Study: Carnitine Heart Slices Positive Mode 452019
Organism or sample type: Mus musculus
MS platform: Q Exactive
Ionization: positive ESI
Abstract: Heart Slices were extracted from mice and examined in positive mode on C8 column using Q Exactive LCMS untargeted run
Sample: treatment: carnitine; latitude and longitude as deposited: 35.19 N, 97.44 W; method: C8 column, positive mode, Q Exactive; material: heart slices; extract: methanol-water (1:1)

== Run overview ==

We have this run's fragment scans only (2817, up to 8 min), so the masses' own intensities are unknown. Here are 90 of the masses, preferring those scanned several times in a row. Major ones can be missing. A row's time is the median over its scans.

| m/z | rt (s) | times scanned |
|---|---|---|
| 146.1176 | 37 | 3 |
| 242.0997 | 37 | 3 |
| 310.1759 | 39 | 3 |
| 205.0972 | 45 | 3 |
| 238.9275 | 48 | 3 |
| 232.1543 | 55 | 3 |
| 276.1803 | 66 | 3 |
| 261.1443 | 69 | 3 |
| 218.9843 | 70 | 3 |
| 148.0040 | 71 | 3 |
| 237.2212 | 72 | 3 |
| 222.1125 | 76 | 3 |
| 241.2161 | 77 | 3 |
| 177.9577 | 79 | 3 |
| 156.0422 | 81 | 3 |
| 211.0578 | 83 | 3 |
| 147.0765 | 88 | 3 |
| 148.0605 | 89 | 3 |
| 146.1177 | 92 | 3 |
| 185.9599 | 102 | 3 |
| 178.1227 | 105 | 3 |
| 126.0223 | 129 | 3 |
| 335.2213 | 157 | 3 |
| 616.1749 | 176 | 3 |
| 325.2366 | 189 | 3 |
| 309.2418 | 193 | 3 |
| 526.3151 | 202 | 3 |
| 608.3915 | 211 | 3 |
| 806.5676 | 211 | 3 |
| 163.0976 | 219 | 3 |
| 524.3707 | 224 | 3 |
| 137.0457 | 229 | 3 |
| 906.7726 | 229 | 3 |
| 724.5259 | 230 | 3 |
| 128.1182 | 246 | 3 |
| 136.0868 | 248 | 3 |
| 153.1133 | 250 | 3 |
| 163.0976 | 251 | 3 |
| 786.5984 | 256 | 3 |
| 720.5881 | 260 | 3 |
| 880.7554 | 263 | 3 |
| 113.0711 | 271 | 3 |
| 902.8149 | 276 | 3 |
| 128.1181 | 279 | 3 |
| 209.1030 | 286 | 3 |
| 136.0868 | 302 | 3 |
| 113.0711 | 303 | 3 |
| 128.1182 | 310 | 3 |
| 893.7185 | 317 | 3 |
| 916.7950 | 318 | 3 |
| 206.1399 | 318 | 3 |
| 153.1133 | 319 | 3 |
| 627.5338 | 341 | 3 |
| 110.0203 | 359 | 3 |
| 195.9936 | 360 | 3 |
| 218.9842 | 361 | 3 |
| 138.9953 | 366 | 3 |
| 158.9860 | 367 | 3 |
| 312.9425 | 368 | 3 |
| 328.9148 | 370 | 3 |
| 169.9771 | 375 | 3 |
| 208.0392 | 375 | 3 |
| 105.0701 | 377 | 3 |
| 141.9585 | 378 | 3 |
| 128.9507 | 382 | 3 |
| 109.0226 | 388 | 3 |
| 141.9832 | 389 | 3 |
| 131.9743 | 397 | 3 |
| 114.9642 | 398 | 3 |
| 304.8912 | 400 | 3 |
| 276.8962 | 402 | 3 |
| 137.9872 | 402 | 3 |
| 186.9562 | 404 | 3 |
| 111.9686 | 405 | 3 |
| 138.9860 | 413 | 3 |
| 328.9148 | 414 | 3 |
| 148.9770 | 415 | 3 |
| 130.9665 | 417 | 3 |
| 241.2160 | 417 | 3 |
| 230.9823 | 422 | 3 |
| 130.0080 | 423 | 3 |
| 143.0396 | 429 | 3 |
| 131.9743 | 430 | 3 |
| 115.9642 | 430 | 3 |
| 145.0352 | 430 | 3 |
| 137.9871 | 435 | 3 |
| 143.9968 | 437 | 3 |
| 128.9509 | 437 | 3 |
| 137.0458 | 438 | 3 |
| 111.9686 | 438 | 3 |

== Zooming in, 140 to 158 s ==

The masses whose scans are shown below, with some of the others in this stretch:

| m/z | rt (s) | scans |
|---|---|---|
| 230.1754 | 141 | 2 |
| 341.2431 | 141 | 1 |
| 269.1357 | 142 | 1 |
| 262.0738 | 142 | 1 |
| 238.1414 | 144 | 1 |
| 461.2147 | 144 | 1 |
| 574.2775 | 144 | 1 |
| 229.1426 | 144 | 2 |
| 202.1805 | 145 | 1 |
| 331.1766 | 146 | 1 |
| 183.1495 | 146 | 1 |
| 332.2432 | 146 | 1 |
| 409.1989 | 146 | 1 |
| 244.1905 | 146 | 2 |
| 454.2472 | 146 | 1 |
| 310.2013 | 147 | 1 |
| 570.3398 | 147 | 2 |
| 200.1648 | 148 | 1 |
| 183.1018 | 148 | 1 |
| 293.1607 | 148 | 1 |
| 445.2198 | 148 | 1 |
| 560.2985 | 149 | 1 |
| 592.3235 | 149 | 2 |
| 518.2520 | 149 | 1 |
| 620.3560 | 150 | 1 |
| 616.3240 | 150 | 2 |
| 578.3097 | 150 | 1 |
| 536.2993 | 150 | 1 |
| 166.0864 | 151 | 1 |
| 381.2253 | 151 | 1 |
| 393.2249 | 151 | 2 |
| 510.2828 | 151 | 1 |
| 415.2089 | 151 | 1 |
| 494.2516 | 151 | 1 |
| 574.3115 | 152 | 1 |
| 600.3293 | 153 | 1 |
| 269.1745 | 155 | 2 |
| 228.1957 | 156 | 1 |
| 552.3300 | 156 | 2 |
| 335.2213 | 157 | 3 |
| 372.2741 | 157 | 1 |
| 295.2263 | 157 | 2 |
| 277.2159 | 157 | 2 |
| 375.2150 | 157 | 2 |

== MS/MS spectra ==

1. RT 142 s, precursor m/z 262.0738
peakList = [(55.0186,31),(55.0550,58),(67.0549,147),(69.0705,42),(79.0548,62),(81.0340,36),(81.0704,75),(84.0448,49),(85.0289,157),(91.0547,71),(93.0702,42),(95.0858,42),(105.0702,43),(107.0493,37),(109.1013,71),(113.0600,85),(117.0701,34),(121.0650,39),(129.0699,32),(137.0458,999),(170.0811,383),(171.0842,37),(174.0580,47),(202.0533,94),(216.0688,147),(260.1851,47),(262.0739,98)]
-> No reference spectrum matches. No formula scored well. Neutral losses: CH2O2 to 216.0688. Small ions: 113.0600 C6H9O2+, 109.1013 C8H13+, 91.0547 C7H7+, 85.0289 C4H5O2+, 81.0704 C6H9+, 79.0548 C6H7+, 67.0549 C5H7+, 55.0550 C4H7+.

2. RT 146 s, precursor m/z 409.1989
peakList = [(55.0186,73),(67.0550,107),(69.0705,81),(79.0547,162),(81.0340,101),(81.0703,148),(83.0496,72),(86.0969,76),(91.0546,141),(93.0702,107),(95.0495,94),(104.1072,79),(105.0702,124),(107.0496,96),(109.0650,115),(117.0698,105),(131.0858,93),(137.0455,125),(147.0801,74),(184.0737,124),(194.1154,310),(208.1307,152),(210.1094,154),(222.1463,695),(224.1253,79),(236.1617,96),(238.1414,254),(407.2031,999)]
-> Best ion formula, uncertain: C23H30NaO5+. This ion alone may not settle the call. Estimated probability 0.62.
Peak formulas, by exact mass:
  m/z 55.0186 C3H3O+
  m/z 67.0550 C5H7+
  m/z 69.0705 C5H9+
  m/z 79.0547 C6H7+
  m/z 81.0340 C5H5O+
  m/z 81.0703 C6H9+
  m/z 83.0496 C5H7O+
  m/z 91.0546 C7H7+
  m/z 93.0702 C7H9+
  m/z 95.0495 C6H7O+
  m/z 105.0702 C8H9+
  m/z 107.0496 C7H7O+
  m/z 109.0650 C7H9O+
  m/z 117.0698 C9H9+
  m/z 131.0858 C10H11+
  m/z 137.0455 C4H9O5+
  m/z 147.0801 C10H11O+

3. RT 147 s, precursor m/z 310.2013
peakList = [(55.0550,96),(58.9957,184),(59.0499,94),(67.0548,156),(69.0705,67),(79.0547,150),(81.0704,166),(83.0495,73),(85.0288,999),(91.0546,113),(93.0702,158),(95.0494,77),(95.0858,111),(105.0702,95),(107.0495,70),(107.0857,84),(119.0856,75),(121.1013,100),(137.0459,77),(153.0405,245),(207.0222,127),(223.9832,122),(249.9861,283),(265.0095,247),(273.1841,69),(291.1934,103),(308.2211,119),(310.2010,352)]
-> The ion is C17H28NO4+. A better scan would help confirm this. Estimated probability 0.96.
Peak formulas, by exact mass:
  m/z 55.0550 C4H7+
  m/z 59.0499 C3H7O+
  m/z 67.0548 C5H7+
  m/z 69.0705 C5H9+
  m/z 79.0547 C6H7+
  m/z 81.0704 C6H9+
  m/z 83.0495 C5H7O+
  m/z 85.0288 C4H5O2+
  m/z 91.0546 C7H7+
  m/z 93.0702 C7H9+
  m/z 95.0494 C6H7O+
  m/z 95.0858 C7H11+
  m/z 105.0702 C8H9+
  m/z 107.0495 C7H7O+
  m/z 107.0857 C8H11+
  m/z 119.0856 C9H11+
  m/z 121.1013 C9H13+
  m/z 310.2010 C17H28NO4+ precursor

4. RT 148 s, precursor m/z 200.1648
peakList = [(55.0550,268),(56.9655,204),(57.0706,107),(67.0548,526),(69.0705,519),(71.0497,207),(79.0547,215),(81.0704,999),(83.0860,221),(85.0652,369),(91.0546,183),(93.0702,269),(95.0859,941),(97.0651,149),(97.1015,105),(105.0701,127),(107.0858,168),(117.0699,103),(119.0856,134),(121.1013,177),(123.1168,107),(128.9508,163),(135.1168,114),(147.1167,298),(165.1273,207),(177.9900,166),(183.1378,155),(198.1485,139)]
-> Ion C11H22NO2+, likely [M+NH4]+ of C11H18O2; structure open. Estimated probability 0.85.
Peak formulas, by exact mass:
  m/z 55.0550 C4H7+
  m/z 57.0706 C4H9+
  m/z 67.0548 C5H7+
  m/z 69.0705 C5H9+
  m/z 71.0497 C4H7O+
  m/z 79.0547 C6H7+
  m/z 81.0704 C6H9+
  m/z 83.0860 C6H11+
  m/z 85.0652 C5H9O+
  m/z 91.0546 C7H7+
  m/z 93.0702 C7H9+
  m/z 95.0859 C7H11+
  m/z 97.0651 C6H9O+
  m/z 97.1015 C7H13+
  m/z 105.0701 C8H9+
  m/z 107.0858 C8H11+
  m/z 119.0856 C9H11+
  m/z 121.1013 C9H13+
  m/z 123.1168 C9H15+ (loss of C2H7NO2)
  m/z 135.1168 C10H15+
  m/z 147.1167 C11H15+ (loss of 2 H2O + NH3)
  m/z 165.1273 C11H17O+ (loss of H2O + NH3)
  m/z 183.1378 C11H19O2+ (loss of NH3)

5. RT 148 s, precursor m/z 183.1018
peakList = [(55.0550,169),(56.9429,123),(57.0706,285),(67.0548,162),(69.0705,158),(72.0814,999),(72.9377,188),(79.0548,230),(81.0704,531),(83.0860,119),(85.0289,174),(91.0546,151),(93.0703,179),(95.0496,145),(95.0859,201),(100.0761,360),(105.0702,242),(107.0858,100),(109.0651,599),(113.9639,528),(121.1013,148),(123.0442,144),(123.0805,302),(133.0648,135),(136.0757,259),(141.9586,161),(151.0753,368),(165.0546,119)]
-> Ion C10H15O3+, likely [M+H]+ of C10H14O3; structure open. Estimated probability 0.91.
Peak formulas, by exact mass:
  m/z 55.0550 C4H7+
  m/z 57.0706 C4H9+
  m/z 67.0548 C5H7+
  m/z 69.0705 C5H9+
  m/z 79.0548 C6H7+
  m/z 81.0704 C6H9+
  m/z 83.0860 C6H11+
  m/z 85.0289 C4H5O2+ (loss of C6H10O)
  m/z 91.0546 C7H7+ (loss of C3H8O3)
  m/z 93.0703 C7H9+ (loss of C3H6O3)
  m/z 95.0496 C6H7O+ (loss of C4H8O2)
  m/z 95.0859 C7H11+ (loss of C3H4O3)
  m/z 105.0702 C8H9+ (loss of C2H6O3)
  m/z 107.0858 C8H11+ (loss of C2H4O3)
  m/z 109.0651 C7H9O+ (loss of C3H6O2)
  m/z 121.1013 C9H13+ (loss of CH2O3)
  m/z 123.0442 C7H7O2+ (loss of C3H8O)
  m/z 123.0805 C8H11O+ (loss of C2H4O2)
  m/z 133.0648 C9H9O+
  m/z 151.0753 C9H11O2+ (loss of CH4O)

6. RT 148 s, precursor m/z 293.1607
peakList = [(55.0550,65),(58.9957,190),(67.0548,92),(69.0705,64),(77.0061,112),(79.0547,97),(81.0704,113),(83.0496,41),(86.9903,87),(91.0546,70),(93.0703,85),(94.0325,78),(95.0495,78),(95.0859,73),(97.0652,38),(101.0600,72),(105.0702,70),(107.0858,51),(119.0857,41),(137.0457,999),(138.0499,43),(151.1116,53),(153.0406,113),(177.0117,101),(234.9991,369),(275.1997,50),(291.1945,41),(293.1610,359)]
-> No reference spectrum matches. No formula scored well. Small ions: 101.0600 C5H9O2+, 95.0859 C7H11+, 93.0703 C7H9+, 91.0546 C7H7+, 81.0704 C6H9+, 79.0547 C6H7+, 69.0705 C5H9+, 67.0548 C5H7+, 55.0550 C4H7+.

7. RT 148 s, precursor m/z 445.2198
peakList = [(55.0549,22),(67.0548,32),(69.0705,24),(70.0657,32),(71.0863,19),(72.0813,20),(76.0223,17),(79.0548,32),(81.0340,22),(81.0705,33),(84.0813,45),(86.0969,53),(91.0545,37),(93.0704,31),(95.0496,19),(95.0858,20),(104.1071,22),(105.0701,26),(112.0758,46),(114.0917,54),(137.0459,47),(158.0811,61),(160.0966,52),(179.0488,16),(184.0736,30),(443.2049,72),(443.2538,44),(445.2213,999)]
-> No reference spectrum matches. No formula scored well. Small ions: 114.0917 C6H12NO+, 105.0701 C8H9+, 104.1071 C5H14NO+, 95.0858 C7H11+, 95.0496 C6H7O+, 93.0704 C7H9+, 91.0545 C7H7+, 86.0969 C5H12N+, 84.0813 C5H10N+, 81.0705 C6H9+, 81.0340 C5H5O+, 79.0548 C6H7+, 72.0813 C4H10N+, 71.0863 C5H11+, 70.0657 C4H8N+, 69.0705 C5H9+, 67.0548 C5H7+, 55.0549 C4H7+. Often a marker: 104.1071 (choline), 91.0545 (benzyl or tropylium), 84.0813 (lysine or pipecolate immonium); isomers are possible.

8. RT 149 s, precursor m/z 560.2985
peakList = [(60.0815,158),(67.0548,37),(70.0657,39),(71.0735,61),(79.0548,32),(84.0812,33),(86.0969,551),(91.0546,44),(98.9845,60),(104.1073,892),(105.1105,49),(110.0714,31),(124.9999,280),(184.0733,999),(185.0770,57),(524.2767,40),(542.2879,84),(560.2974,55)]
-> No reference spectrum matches. Formula candidates: C27H47NO9P+ 0.77. The first would be C27H46NO9P as [M+H]+. Under C27H47NO9P+: fragment formulas: 542.2879 C27H45NO8P+, 524.2767 C27H43NO7P+, 184.0733 C5H15NO4P+, 124.9999 C2H6O4P+, 104.1073 C5H14NO+, 98.9845 H4O4P+, 91.0546 C7H7+, 86.0969 C5H12N+, 60.0815 C3H10N+.

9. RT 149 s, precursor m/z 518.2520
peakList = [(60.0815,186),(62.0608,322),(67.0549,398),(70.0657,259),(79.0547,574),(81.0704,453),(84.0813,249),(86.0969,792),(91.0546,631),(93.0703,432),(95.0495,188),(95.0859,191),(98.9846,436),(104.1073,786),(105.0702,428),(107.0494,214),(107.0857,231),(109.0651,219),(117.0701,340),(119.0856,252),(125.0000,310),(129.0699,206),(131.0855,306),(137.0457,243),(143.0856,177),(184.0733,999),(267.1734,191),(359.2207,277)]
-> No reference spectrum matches. Formula candidates: C24H41NO9P+ 0.26. Small ions: 143.0856 C11H11+, 131.0855 C10H11+, 129.0699 C10H9+, 119.0856 C9H11+, 117.0701 C9H9+, 109.0651 C7H9O+, 107.0857 C8H11+, 107.0494 C7H7O+, 105.0702 C8H9+, 104.1073 C5H14NO+, 95.0859 C7H11+, 95.0495 C6H7O+, 93.0703 C7H9+, 91.0546 C7H7+, 86.0969 C5H12N+, 84.0813 C5H10N+, 81.0704 C6H9+, 79.0547 C6H7+, 70.0657 C4H8N+, 67.0549 C5H7+, 62.0608 C2H8NO+, 60.0815 C3H10N+. Often a marker: 104.1073 (choline), 91.0546 (benzyl or tropylium), 84.0813 (lysine or pipecolate immonium); isomers are possible.

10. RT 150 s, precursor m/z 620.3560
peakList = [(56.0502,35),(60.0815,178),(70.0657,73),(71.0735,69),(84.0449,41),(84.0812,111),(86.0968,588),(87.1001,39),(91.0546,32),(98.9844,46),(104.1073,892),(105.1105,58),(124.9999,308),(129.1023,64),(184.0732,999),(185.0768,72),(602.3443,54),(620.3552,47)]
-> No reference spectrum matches. No formula scored well. Small ions: 104.1073 C5H14NO+, 86.0968 C5H12N+, 84.0812 C5H10N+, 70.0657 C4H8N+, 60.0815 C3H10N+. Often a marker: 104.1073 (choline); isomers are possible.

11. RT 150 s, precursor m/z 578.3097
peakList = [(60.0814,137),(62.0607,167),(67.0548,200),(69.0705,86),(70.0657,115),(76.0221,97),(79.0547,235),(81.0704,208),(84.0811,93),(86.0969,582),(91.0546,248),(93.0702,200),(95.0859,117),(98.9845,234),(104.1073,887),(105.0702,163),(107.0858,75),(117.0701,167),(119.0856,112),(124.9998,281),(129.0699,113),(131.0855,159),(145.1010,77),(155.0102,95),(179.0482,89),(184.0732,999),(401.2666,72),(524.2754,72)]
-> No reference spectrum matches. Formula candidates: C27H49NO10P+ 0.48. Small ions: 145.1010 C11H13+, 131.0855 C10H11+, 129.0699 C10H9+, 119.0856 C9H11+, 117.0701 C9H9+, 107.0858 C8H11+, 105.0702 C8H9+, 104.1073 C5H14NO+, 95.0859 C7H11+, 93.0702 C7H9+, 91.0546 C7H7+, 86.0969 C5H12N+, 84.0811 C5H10N+, 81.0704 C6H9+, 79.0547 C6H7+, 70.0657 C4H8N+, 69.0705 C5H9+, 67.0548 C5H7+, 62.0607 C2H8NO+, 60.0814 C3H10N+. Often a marker: 104.1073 (choline), 91.0546 (benzyl or tropylium); isomers are possible.

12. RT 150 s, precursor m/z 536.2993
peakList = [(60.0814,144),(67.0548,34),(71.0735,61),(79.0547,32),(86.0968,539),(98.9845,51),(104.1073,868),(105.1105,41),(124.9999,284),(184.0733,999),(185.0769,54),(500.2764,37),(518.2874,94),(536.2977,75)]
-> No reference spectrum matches. Formula candidates: C25H47NO9P+ 0.38. Small ions: 104.1073 C5H14NO+, 86.0968 C5H12N+, 60.0814 C3H10N+. Often a marker: 104.1073 (choline); isomers are possible.

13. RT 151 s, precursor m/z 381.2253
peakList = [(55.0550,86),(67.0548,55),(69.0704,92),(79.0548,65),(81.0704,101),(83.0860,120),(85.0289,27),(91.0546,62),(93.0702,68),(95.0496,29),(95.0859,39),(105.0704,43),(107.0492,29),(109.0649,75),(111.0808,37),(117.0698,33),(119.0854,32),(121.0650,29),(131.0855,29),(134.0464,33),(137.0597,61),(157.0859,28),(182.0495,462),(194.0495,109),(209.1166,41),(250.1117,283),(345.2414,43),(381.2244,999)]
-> Best ion formula, uncertain: C19H34NaO6+. This ion alone may not settle the call.

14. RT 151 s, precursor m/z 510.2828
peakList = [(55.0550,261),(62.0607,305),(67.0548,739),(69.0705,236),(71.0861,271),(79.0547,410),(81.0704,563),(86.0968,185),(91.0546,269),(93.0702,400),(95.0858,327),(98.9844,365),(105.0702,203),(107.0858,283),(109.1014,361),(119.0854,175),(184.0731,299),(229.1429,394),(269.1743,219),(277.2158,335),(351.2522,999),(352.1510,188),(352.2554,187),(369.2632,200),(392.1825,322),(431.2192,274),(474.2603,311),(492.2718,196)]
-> Best ion formula, uncertain: C23H45NO9P+. This ion alone may not settle the call. Estimated probability 0.53.
Peak formulas, by exact mass:
  m/z 55.0550 C4H7+
  m/z 62.0607 C2H8NO+
  m/z 67.0548 C5H7+
  m/z 69.0705 C5H9+
  m/z 71.0861 C5H11+
  m/z 79.0547 C6H7+
  m/z 81.0704 C6H9+
  m/z 86.0968 C5H12N+
  m/z 91.0546 C7H7+
  m/z 93.0702 C7H9+
  m/z 95.0858 C7H11+
  m/z 98.9844 H4O4P+
  m/z 105.0702 C8H9+
  m/z 107.0858 C8H11+
  m/z 109.1014 C8H13+
  m/z 119.0854 C9H11+
  m/z 184.0731 C5H15NO4P+
  m/z 229.1429 C12H21O4+
  m/z 269.1743 C15H25O4+
  m/z 277.2158 C18H29O2+
  m/z 351.2522 C21H35O4+
  m/z 369.2632 C21H37O5+
  m/z 392.1825 C17H31NO7P+
  m/z 431.2192 C21H36O7P+
  m/z 492.2718 C23H43NO8P+ (loss of H2O)

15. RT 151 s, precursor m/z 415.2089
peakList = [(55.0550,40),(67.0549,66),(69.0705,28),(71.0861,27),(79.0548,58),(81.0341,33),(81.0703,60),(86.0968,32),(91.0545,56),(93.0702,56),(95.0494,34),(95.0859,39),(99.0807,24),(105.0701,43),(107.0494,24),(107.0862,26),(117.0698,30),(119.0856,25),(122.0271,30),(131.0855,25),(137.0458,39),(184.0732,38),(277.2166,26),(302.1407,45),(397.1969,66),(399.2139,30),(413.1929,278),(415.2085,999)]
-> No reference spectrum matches. Formula candidates: C19H31N2O8+ 0.22. Small ions: 131.0855 C10H11+, 119.0856 C9H11+, 117.0698 C9H9+, 107.0862 C8H11+, 107.0494 C7H7O+, 105.0701 C8H9+, 99.0807 C6H11O+, 95.0859 C7H11+, 95.0494 C6H7O+, 93.0702 C7H9+, 91.0545 C7H7+, 86.0968 C5H12N+, 81.0703 C6H9+, 81.0341 C5H5O+, 79.0548 C6H7+, 71.0861 C5H11+, 69.0705 C5H9+, 67.0549 C5H7+, 55.0550 C4H7+. Often a marker: 91.0545 (benzyl or tropylium); isomers are possible.

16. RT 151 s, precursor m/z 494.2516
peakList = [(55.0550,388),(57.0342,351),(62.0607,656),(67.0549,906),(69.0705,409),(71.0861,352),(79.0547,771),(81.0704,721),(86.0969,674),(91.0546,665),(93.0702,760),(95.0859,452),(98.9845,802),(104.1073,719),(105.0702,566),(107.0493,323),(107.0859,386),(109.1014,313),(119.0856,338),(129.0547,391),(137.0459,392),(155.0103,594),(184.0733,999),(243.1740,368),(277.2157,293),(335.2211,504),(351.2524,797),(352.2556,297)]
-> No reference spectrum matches. Formula candidates: C22H41NO9P+ 0.21. Small ions: 119.0856 C9H11+, 109.1014 C8H13+, 107.0859 C8H11+, 105.0702 C8H9+, 104.1073 C5H14NO+, 95.0859 C7H11+, 93.0702 C7H9+, 91.0546 C7H7+, 86.0969 C5H12N+, 81.0704 C6H9+, 79.0547 C6H7+, 71.0861 C5H11+, 69.0705 C5H9+, 67.0549 C5H7+, 62.0607 C2H8NO+, 57.0342 C3H5O+, 55.0550 C4H7+. Often a marker: 104.1073 (choline), 91.0546 (benzyl or tropylium); isomers are possible.

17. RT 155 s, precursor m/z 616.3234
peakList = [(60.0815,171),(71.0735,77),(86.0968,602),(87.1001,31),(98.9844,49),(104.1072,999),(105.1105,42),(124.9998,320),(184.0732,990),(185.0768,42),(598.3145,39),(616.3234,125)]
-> Tentatively the lipid LPC 22:6;O3 (C30H50NO10P, [M+H]+). Estimated probability 0.67.
Peak formulas, by exact mass:
  m/z 60.0815 C3H10N+
  m/z 86.0968 C5H12N+
  m/z 98.9844 H4O4P+
  m/z 104.1072 C5H14NO+
  m/z 124.9998 C2H6O4P+
  m/z 184.0732 C5H15NO4P+
  m/z 616.3234 C30H51NO10P+ precursor

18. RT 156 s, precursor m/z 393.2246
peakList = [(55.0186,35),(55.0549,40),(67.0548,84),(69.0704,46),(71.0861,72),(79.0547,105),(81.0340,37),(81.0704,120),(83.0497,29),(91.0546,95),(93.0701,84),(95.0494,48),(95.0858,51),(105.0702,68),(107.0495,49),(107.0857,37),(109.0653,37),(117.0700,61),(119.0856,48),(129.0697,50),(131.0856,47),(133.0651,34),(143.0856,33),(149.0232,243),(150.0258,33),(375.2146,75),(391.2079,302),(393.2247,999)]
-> Best ion formula, uncertain: C20H34NaO6+. Estimated probability 0.50.
Peak formulas, by exact mass:
  m/z 55.0186 C3H3O+
  m/z 55.0549 C4H7+
  m/z 67.0548 C5H7+
  m/z 69.0704 C5H9+
  m/z 71.0861 C5H11+
  m/z 79.0547 C6H7+
  m/z 81.0340 C5H5O+
  m/z 81.0704 C6H9+
  m/z 83.0497 C5H7O+
  m/z 91.0546 C7H7+
  m/z 93.0701 C7H9+
  m/z 95.0494 C6H7O+
  m/z 95.0858 C7H11+
  m/z 105.0702 C8H9+
  m/z 107.0495 C7H7O+
  m/z 107.0857 C8H11+
  m/z 109.0653 C7H9O+
  m/z 117.0700 C9H9+
  m/z 119.0856 C9H11+
  m/z 129.0697 C10H9+
  m/z 131.0856 C10H11+
  m/z 133.0651 C9H9O+
  m/z 143.0856 C11H11+
  m/z 149.0232 C8H5O3+
  m/z 375.2146 C20H32NaO5+ (loss of H2O)
  m/z 393.2247 C20H34NaO6+ precursor

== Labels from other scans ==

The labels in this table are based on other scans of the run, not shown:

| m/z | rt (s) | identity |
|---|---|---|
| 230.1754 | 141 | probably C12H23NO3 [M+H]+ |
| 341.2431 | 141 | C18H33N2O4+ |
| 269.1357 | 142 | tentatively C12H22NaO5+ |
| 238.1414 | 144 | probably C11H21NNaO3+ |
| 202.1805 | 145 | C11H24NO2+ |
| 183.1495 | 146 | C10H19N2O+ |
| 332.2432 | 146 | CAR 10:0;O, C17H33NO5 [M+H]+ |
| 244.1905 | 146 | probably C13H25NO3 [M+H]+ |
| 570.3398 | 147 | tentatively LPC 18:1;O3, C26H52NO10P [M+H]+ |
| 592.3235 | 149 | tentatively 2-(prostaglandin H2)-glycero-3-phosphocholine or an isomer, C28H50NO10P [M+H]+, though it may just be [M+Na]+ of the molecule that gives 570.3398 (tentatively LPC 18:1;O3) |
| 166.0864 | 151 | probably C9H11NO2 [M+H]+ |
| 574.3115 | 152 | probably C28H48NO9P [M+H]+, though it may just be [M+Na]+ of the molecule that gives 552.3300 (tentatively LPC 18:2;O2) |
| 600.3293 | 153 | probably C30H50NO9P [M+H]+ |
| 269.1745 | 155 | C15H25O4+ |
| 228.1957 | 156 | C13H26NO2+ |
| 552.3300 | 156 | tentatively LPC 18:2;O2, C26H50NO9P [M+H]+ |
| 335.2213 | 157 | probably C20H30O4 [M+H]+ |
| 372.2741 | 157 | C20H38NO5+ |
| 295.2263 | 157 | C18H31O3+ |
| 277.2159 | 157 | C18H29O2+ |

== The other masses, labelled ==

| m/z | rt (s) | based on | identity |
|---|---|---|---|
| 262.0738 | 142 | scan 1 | unknown |
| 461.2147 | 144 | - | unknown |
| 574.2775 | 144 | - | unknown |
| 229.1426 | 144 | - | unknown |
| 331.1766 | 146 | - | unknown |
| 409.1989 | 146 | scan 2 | tentatively C23H30NaO5+ |
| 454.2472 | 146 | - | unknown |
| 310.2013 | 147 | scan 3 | probably C17H28NO4+ |
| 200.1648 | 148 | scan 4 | probably C11H18O2 [M+NH4]+ |
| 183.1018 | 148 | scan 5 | probably C10H14O3 [M+H]+ |
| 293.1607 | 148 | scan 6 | unknown |
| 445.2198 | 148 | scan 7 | unknown |
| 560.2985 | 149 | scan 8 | unknown |
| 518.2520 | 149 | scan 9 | unknown |
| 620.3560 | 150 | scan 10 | unknown |
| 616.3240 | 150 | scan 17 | tentatively LPC 22:6;O3, C30H50NO10P [M+H]+ |
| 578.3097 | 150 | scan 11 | unknown |
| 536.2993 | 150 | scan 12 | unknown |
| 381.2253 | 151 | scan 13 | tentatively C19H34NaO6+ |
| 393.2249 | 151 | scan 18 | tentatively C20H34NaO6+ |
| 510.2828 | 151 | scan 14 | tentatively C23H45NO9P+ |
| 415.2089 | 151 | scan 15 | unknown |
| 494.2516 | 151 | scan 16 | unknown |
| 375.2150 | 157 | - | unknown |